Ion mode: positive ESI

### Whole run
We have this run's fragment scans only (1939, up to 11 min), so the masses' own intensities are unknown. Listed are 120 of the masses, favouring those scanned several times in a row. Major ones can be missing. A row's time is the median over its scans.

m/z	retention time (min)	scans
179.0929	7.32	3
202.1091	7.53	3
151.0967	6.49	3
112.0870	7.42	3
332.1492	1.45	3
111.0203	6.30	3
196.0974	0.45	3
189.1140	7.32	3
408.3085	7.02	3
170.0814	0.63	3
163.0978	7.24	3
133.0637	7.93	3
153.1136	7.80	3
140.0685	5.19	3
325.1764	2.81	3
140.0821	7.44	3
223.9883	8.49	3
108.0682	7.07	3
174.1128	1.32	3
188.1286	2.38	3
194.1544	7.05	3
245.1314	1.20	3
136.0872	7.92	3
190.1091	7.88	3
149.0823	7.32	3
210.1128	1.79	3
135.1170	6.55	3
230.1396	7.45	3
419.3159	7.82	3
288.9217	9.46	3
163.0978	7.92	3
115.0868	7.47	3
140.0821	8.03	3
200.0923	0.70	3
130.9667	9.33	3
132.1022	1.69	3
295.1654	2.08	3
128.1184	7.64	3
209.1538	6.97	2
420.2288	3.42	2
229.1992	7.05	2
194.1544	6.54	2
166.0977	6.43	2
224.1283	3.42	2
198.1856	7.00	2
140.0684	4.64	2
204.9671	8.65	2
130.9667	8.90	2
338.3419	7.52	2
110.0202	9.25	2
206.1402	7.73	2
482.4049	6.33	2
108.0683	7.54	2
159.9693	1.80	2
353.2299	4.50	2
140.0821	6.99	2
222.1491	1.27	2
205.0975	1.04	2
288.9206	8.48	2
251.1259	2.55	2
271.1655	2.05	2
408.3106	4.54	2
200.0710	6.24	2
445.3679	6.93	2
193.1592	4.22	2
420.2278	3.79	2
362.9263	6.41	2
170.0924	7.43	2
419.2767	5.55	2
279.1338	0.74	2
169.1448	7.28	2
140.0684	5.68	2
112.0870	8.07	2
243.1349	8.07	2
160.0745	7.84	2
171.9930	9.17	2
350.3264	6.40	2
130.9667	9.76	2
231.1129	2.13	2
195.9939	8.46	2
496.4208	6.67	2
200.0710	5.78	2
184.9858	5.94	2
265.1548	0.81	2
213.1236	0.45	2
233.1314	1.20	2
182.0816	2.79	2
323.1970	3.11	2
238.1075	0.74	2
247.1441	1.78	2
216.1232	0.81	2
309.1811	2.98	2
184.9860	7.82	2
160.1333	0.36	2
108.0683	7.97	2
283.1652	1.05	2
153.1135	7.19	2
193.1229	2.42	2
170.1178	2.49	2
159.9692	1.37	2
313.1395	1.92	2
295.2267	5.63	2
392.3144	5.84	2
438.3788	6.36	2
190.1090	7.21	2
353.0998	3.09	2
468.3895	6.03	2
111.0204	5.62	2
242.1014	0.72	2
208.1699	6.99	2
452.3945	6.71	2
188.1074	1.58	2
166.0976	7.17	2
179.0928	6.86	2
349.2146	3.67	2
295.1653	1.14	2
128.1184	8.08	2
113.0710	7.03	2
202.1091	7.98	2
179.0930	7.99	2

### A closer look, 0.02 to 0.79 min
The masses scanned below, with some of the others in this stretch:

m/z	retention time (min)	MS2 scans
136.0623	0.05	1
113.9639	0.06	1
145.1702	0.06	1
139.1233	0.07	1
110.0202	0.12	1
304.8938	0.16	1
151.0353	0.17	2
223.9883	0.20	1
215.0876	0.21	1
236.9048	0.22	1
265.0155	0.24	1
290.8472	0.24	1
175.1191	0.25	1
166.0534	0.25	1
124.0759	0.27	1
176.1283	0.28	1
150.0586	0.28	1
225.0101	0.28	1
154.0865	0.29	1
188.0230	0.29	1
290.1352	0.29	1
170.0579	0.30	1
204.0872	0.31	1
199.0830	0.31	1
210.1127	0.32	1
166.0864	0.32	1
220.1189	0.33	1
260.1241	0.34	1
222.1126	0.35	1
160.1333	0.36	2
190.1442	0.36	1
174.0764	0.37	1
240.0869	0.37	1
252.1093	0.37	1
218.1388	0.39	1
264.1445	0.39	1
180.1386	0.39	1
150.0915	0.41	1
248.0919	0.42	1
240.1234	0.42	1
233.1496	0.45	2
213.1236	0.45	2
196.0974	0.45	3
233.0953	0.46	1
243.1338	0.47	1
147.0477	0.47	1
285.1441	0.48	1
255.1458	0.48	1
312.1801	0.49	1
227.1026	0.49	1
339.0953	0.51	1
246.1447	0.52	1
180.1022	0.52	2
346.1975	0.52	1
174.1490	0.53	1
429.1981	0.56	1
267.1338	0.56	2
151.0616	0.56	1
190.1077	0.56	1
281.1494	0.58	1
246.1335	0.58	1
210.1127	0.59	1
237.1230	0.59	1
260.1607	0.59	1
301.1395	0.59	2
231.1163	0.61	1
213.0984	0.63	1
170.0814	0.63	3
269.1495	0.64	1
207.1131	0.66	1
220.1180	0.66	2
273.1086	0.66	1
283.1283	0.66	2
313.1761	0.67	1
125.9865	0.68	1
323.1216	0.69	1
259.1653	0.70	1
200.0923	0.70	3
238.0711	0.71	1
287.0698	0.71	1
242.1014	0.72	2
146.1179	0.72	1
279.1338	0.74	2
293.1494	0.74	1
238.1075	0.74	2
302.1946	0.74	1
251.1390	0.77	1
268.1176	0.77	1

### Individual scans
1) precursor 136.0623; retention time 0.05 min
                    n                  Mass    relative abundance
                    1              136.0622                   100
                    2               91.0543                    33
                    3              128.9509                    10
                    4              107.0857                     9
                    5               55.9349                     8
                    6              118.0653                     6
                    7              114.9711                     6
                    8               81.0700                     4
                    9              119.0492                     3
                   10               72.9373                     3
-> Ion formula probably C5H6N5+.

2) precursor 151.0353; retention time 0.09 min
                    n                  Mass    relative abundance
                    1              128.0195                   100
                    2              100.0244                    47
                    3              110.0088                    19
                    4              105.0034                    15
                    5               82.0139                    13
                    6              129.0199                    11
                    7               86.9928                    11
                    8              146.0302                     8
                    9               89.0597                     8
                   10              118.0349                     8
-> Probably not a sample metabolite as such: magnesium adduct ion, MgC5H7N2O2+.

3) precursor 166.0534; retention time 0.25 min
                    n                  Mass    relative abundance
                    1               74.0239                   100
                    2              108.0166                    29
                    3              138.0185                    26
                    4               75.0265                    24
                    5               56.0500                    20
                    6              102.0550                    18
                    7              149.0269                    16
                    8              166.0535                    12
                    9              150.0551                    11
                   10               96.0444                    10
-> Formula C5H11NO3S, ion [M+H]+. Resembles Methionine sulfoxide (CS(=O)CCC(N)C(=O)O) but not peak for peak; possibly an isomer.

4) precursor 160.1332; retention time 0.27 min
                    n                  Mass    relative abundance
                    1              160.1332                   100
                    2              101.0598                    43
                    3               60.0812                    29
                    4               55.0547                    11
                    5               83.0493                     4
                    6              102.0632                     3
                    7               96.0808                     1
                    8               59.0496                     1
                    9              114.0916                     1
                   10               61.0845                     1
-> The ion is C8H18NO2+.

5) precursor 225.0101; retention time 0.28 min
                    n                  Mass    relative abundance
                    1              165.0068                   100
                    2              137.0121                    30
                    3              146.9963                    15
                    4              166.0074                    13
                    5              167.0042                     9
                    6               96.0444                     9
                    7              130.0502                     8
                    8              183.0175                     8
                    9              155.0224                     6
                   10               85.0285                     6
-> Ion C7H10KN2O2S+, likely [M+K]+ of C7H10N2O2S; structure open. Class: Benzene and substituted derivatives.
Possible structures for C7H10N2O2S [M+K]+ (probability):
- Mafenide, NCc1ccc(S(N)(=O)=O)cc1 (33%)
- 5-ethyl-5-methyl-2-sulfanylidene-1,3-diazinane-4,6-dione, CCC1(C)C(=O)NC(=S)NC1=O (3%)
- other (64%)

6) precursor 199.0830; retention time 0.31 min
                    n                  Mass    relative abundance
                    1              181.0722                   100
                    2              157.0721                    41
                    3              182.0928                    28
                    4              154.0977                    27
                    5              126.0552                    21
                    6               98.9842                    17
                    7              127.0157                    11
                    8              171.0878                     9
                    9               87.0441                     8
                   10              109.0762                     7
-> Ion C7H11N4O3+, likely [M+H]+ of C7H10N4O3; structure open.
Possible structures for C7H10N4O3 [M+H]+ (probability):
- 5-Acetylamino-6-amino-3-methyluracil, CC(=O)Nc1c(N)[nH]c(=O)n(C)c1=O (35%)
- 6-Amino-5-formamido-1,3-dimethyluracil, Cn1c(N)c(NC=O)c(=O)n(C)c1=O (5%)
- other (60%)

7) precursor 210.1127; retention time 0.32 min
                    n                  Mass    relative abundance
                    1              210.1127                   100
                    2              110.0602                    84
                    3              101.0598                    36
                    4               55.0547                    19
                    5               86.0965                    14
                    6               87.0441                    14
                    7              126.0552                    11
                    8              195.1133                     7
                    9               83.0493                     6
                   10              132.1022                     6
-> The ion is C11H16NO3+.
Possible structures for C11H15NO3 [M+H]+ (probability):
- 5-(4-methyl-2-oxo-1-pyridinyl)pentanoic acid, Cc1ccn(CCCCC(=O)O)c(=O)c1 (6%)
- 5-(3-methyl-2-oxo-1-pyridinyl)pentanoic acid, Cc1cccn(CCCCC(=O)O)c1=O (4%)
- other (90%)

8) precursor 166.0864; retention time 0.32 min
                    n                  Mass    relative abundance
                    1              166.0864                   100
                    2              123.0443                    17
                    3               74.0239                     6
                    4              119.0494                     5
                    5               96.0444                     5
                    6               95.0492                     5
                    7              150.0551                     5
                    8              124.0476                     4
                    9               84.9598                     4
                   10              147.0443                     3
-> The ion is C9H12NO2+.

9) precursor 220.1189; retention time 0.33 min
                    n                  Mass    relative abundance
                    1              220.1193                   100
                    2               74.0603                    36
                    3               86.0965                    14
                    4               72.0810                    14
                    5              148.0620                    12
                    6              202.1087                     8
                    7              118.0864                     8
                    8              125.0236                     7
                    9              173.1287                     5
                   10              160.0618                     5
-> [M+H]+ of C10H13N5O, probably Zeatin, CC(=CCNc1nc[nH]c2ncnc1-2)CO.
Possible structures for C10H13N5O [M+H]+ (probability):
- Zeatin, CC(=CCNc1nc[nH]c2ncnc1-2)CO (81%)
- other (19%)

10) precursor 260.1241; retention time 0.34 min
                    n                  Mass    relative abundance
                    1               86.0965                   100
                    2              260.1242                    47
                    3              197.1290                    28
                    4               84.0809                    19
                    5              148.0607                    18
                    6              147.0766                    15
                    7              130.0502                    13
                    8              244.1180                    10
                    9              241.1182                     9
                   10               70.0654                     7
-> Ion C10H18N3O5+, likely [M+H]+ of C10H17N3O5; structure open.

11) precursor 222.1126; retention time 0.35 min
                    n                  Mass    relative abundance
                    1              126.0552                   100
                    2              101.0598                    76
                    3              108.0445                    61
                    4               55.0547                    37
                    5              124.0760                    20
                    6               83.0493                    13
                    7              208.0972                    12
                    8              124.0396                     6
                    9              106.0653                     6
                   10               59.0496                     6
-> The ion is C12H16NO3+.

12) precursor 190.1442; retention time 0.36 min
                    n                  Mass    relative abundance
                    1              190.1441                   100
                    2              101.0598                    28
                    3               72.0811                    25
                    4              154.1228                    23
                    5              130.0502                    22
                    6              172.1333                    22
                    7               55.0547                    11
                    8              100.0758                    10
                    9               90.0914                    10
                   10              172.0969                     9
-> Ion C9H20NO3+, likely [M+H]+ of C9H19NO3; structure open.
Possible structures for C9H19NO3 [M+H]+ (probability):
- CC(O)C(C)NCCCCC(=O)O (in silico) (8%)
- 5-(4-hydroxybutylamino)pentanoic acid, O=C(O)CCCCNCCCCO (7%)
- other (85%)

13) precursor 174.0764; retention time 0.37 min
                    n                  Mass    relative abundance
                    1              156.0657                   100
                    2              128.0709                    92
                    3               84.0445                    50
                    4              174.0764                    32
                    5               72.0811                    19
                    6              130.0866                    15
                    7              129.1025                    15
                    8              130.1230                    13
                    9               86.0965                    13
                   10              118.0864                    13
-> Ion C7H12NO4+, likely [M+H]+ of C7H11NO4; structure open.

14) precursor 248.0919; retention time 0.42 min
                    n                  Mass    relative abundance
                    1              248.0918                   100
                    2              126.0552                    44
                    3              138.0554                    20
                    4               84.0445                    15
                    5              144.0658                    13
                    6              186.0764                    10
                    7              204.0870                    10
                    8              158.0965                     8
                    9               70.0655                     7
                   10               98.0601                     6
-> Ion formula probably C13H14NO4+.

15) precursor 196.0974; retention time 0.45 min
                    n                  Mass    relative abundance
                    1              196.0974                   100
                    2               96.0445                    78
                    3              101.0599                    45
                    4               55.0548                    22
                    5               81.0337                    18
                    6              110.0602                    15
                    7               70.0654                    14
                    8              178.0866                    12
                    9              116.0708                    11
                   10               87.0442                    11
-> Ion C10H14NO3+, likely [M+H]+ of C10H13NO3; structure open.

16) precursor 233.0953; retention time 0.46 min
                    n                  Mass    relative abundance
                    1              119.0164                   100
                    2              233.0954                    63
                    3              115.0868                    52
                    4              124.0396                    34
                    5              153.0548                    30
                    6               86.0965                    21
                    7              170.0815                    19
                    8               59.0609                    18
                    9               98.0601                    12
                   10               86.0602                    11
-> Ion formula probably C9H17N2O3S+.

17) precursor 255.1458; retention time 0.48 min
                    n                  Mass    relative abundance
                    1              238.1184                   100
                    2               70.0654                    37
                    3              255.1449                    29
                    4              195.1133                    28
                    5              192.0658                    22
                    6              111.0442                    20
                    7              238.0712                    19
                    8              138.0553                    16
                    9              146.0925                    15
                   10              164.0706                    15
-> Ion C11H19N4O3+, likely [M+H]+ of C11H18N4O3; structure open.

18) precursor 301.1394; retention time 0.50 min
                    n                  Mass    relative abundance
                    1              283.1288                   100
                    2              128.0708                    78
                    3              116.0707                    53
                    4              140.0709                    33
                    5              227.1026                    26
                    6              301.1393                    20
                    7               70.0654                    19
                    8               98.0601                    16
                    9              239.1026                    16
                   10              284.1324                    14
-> The ion is C13H21N2O6+.

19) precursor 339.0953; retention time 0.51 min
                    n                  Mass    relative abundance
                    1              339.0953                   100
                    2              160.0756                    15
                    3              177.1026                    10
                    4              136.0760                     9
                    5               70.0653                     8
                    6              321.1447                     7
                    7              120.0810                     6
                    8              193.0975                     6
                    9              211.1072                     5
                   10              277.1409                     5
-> Candidate ion formulas, none certain: C16H16N2NaO5+, score 0.14. Small ions: 136.0760 C8H10NO+, 120.0810 C8H10N+, 70.0653 C4H8N+. Commonly read as 136.0760 (tyrosine immonium), 120.0810 (phenylalanine immonium), 70.0653 (proline immonium), though other structures fit.

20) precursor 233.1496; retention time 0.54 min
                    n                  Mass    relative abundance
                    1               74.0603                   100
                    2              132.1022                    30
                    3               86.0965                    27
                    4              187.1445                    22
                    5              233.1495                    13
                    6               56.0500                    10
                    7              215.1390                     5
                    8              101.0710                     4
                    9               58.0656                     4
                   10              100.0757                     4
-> Ion C10H21N2O4+, likely [M+H]+ of C10H20N2O4; structure open. Class: Carboxylic acids and derivatives.

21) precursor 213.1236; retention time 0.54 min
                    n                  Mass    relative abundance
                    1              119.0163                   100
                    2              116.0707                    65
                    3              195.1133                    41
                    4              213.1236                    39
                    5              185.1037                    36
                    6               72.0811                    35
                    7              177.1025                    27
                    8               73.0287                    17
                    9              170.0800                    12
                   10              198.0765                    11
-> Elutes with scan 15, and the two masses fit one molecule, C10H13NO3, as [M+H]+ there and [M+NH4]+ here. That would make the ion C10H17N2O3+.

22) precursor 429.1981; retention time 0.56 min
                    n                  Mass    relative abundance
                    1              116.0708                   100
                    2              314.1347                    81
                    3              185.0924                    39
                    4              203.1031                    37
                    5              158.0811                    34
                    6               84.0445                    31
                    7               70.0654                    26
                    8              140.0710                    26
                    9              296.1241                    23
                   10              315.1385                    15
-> Ion C18H29N4O8+, likely [M+H]+ of C18H28N4O8; structure open. Class: Carboxylic acids and derivatives.

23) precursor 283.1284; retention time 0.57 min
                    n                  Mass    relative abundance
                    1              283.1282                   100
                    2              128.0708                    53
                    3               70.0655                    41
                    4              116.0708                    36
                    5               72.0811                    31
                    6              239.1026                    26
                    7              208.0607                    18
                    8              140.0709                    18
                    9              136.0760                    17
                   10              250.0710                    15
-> Ion formula probably C13H19N2O5+.

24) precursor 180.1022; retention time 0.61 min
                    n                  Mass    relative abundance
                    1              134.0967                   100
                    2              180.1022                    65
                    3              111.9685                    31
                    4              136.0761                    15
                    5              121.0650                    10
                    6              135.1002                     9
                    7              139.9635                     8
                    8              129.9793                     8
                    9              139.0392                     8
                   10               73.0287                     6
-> Ion C10H14NO2+, likely [M+H]+ of C10H13NO2; structure open.
Possible structures for C10H13NO2 [M+H]+ (probability):
- N-Methylphenylalanine, CNC(Cc1ccccc1)C(=O)O (10%)
- other (90%)

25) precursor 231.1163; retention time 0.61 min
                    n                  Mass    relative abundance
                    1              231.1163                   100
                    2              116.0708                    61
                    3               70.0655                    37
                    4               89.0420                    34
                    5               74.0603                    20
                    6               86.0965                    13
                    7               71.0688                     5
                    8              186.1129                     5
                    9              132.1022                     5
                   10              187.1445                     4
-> Ion formula probably C10H19N2O2S+. Class: Carboxylic acids and derivatives.

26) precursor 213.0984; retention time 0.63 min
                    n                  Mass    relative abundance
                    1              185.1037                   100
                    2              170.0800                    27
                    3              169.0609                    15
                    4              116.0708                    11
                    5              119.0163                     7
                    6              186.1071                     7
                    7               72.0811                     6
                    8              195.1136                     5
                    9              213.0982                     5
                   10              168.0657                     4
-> Ion C8H13N4O3+, likely [M+H]+ of C8H12N4O3; structure open.
Possible structures for C8H12N4O3 [M+H]+ (probability):
- CN(C=O)c1c(N)n(C)c(=O)n(C)c1=O (48%)
- other (52%)

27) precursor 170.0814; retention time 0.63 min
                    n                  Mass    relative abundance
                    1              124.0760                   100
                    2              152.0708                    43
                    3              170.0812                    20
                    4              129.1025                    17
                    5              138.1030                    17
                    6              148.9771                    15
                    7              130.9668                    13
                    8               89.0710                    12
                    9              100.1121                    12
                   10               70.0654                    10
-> The ion is C8H12NO3+. May be an in-source fragment.

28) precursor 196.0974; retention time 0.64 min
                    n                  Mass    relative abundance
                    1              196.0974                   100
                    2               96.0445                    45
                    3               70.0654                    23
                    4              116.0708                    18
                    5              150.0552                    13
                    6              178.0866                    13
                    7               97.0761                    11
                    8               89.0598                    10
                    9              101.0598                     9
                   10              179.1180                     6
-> The ion is C10H14NO3+.

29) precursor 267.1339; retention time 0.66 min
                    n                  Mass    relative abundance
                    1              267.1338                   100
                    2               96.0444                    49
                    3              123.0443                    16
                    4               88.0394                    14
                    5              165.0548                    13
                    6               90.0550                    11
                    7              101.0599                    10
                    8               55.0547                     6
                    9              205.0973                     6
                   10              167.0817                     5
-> Ion C13H19N2O4+, likely [M+H]+ of C13H18N2O4; structure open.

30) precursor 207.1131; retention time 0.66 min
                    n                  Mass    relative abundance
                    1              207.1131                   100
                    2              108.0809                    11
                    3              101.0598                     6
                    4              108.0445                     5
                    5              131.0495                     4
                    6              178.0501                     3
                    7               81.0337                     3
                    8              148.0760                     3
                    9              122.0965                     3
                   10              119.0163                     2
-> Ion formula probably C11H15N2O2+.

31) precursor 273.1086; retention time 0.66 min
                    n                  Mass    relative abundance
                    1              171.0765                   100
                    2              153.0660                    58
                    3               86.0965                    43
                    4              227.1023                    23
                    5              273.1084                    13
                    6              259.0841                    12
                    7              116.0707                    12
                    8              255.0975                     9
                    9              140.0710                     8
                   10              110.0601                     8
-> Ion C11H17N2O6+, likely [M+H]+ of C11H16N2O6; structure open.

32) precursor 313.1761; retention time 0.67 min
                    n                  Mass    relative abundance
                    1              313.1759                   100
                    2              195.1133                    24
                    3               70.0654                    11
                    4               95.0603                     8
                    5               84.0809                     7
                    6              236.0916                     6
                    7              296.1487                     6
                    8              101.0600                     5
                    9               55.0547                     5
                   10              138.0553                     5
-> Ion C15H25N2O5+, likely [M+H]+ of C15H24N2O5; structure open.

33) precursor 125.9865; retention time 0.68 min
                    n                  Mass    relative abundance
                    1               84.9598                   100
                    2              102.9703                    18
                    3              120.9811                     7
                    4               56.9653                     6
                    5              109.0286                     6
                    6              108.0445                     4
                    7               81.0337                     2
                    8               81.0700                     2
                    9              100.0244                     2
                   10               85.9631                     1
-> Probably not a sample metabolite as such: calcium adduct ion, CaC3H4NO2+.

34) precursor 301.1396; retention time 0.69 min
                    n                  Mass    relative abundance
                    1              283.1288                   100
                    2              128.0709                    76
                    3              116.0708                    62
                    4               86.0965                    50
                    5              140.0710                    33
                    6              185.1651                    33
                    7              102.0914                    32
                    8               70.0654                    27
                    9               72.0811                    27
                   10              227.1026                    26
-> Ion C13H21N2O6+, likely [M+H]+ of C13H20N2O6; structure open.

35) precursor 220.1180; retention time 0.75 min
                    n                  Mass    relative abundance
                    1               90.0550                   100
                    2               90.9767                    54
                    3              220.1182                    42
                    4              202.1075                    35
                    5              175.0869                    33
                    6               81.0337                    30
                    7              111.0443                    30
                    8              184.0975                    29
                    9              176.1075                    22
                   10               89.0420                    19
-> [M+H]+ of C9H17NO5; best candidate, uncertain: pantothenic acid, CC(C)(CO)C(O)C(=O)NCCC(=O)O.
Possible structures for C9H17NO5 [M+H]+ (probability):
- pantothenic acid, CC(C)(CO)C(O)C(=O)NCCC(=O)O (58%)
- other (42%)

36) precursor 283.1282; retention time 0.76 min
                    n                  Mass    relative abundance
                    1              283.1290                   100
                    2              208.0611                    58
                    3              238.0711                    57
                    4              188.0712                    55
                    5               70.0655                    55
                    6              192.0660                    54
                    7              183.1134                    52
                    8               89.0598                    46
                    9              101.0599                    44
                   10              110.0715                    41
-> Ion formula probably C13H19N2O5+. A better scan would help confirm this.

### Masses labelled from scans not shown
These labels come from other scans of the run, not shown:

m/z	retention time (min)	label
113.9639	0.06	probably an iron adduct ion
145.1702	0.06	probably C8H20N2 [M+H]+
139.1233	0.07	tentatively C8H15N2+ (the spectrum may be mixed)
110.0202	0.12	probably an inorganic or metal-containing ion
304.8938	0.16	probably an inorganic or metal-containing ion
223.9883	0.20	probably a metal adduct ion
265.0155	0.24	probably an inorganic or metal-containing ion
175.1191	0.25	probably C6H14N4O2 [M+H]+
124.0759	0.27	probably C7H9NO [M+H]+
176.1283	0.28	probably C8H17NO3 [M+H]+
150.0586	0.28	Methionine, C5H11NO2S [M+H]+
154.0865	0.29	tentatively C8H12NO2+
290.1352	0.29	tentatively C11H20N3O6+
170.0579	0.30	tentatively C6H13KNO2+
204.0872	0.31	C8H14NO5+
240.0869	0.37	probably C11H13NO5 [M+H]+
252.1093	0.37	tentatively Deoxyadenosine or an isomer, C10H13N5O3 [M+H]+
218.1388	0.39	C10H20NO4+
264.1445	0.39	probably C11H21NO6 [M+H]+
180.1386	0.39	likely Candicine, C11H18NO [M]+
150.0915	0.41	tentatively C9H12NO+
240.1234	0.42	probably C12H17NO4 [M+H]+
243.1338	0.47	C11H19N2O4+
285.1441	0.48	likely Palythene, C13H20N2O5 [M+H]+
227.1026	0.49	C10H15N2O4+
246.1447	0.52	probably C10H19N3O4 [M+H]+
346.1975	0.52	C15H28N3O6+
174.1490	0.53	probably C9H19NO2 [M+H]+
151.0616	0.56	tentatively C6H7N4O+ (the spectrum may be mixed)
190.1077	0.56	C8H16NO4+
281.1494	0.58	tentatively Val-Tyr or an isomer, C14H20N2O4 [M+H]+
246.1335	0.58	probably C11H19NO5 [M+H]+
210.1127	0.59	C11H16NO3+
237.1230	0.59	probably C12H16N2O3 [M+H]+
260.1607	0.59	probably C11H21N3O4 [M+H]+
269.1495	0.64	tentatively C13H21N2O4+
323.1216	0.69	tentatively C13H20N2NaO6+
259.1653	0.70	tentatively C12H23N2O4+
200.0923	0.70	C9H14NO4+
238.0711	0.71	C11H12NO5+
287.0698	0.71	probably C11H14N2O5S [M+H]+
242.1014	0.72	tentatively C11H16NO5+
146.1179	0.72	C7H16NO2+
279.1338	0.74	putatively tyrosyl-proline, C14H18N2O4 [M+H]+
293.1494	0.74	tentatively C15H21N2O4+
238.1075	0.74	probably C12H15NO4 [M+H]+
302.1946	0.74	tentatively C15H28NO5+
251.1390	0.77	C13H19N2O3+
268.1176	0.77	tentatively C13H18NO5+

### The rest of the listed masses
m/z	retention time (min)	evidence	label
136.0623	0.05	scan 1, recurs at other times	tentatively C5H6N5+ (perhaps background, or a peak's tail)
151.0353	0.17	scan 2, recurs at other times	probably a magnesium adduct ion (perhaps background, or a peak's tail)
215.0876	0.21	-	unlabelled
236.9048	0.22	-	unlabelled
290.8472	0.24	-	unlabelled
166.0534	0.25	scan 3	tentatively Methionine sulfoxide or an isomer, C5H11NO3S [M+H]+
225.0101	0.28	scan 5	probably C7H10N2O2S [M+K]+
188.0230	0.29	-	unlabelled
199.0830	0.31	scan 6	probably C7H10N4O3 [M+H]+
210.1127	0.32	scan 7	C11H16NO3+
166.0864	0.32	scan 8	C9H12NO2+
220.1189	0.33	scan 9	likely Zeatin, C10H13N5O [M+H]+
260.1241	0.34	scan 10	probably C10H17N3O5 [M+H]+
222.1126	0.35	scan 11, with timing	probably [M+H-H2O]+ of the molecule that gives 240.1234 (C12H17NO4)
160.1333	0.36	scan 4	C8H18NO2+
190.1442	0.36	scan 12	probably C9H19NO3 [M+H]+
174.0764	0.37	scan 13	probably C7H11NO4 [M+H]+
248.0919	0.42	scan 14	tentatively C13H14NO4+
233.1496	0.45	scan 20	probably C10H20N2O4 [M+H]+
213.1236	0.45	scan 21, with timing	probably [M+NH4]+ of the molecule that gives 196.0974 (C10H13NO3)
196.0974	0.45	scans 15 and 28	probably C10H13NO3 [M+H]+
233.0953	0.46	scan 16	tentatively C9H17N2O3S+
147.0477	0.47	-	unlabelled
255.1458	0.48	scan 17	probably C11H18N4O3 [M+H]+
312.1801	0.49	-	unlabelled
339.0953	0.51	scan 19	unlabelled
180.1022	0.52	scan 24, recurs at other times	probably C10H13NO2 [M+H]+ (perhaps background, or a peak's tail)
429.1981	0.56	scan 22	probably C18H28N4O8 [M+H]+
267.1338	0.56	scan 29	probably C13H18N2O4 [M+H]+
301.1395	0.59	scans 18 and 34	probably C13H20N2O6 [M+H]+
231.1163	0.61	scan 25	tentatively C10H19N2O2S+
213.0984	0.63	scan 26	probably C8H12N4O3 [M+H]+
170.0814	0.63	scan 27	C8H12NO3+
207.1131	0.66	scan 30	tentatively C11H15N2O2+
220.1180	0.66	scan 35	tentatively pantothenic acid, C9H17NO5 [M+H]+
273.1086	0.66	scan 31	probably C11H16N2O6 [M+H]+
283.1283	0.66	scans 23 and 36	tentatively C13H19N2O5+
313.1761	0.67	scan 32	probably C15H24N2O5 [M+H]+
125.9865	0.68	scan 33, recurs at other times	probably a calcium adduct ion (perhaps background, or a peak's tail)

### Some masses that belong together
- At 0.42 min, 2 masses probably come from one molecule, C12H17NO4: 240.1234 [M+H]+ and 222.1126 [M+H-H2O]+.
- At 0.45 min, 2 masses probably come from one molecule, C10H13NO3: 196.0974 [M+H]+ and 213.1236 [M+NH4]+.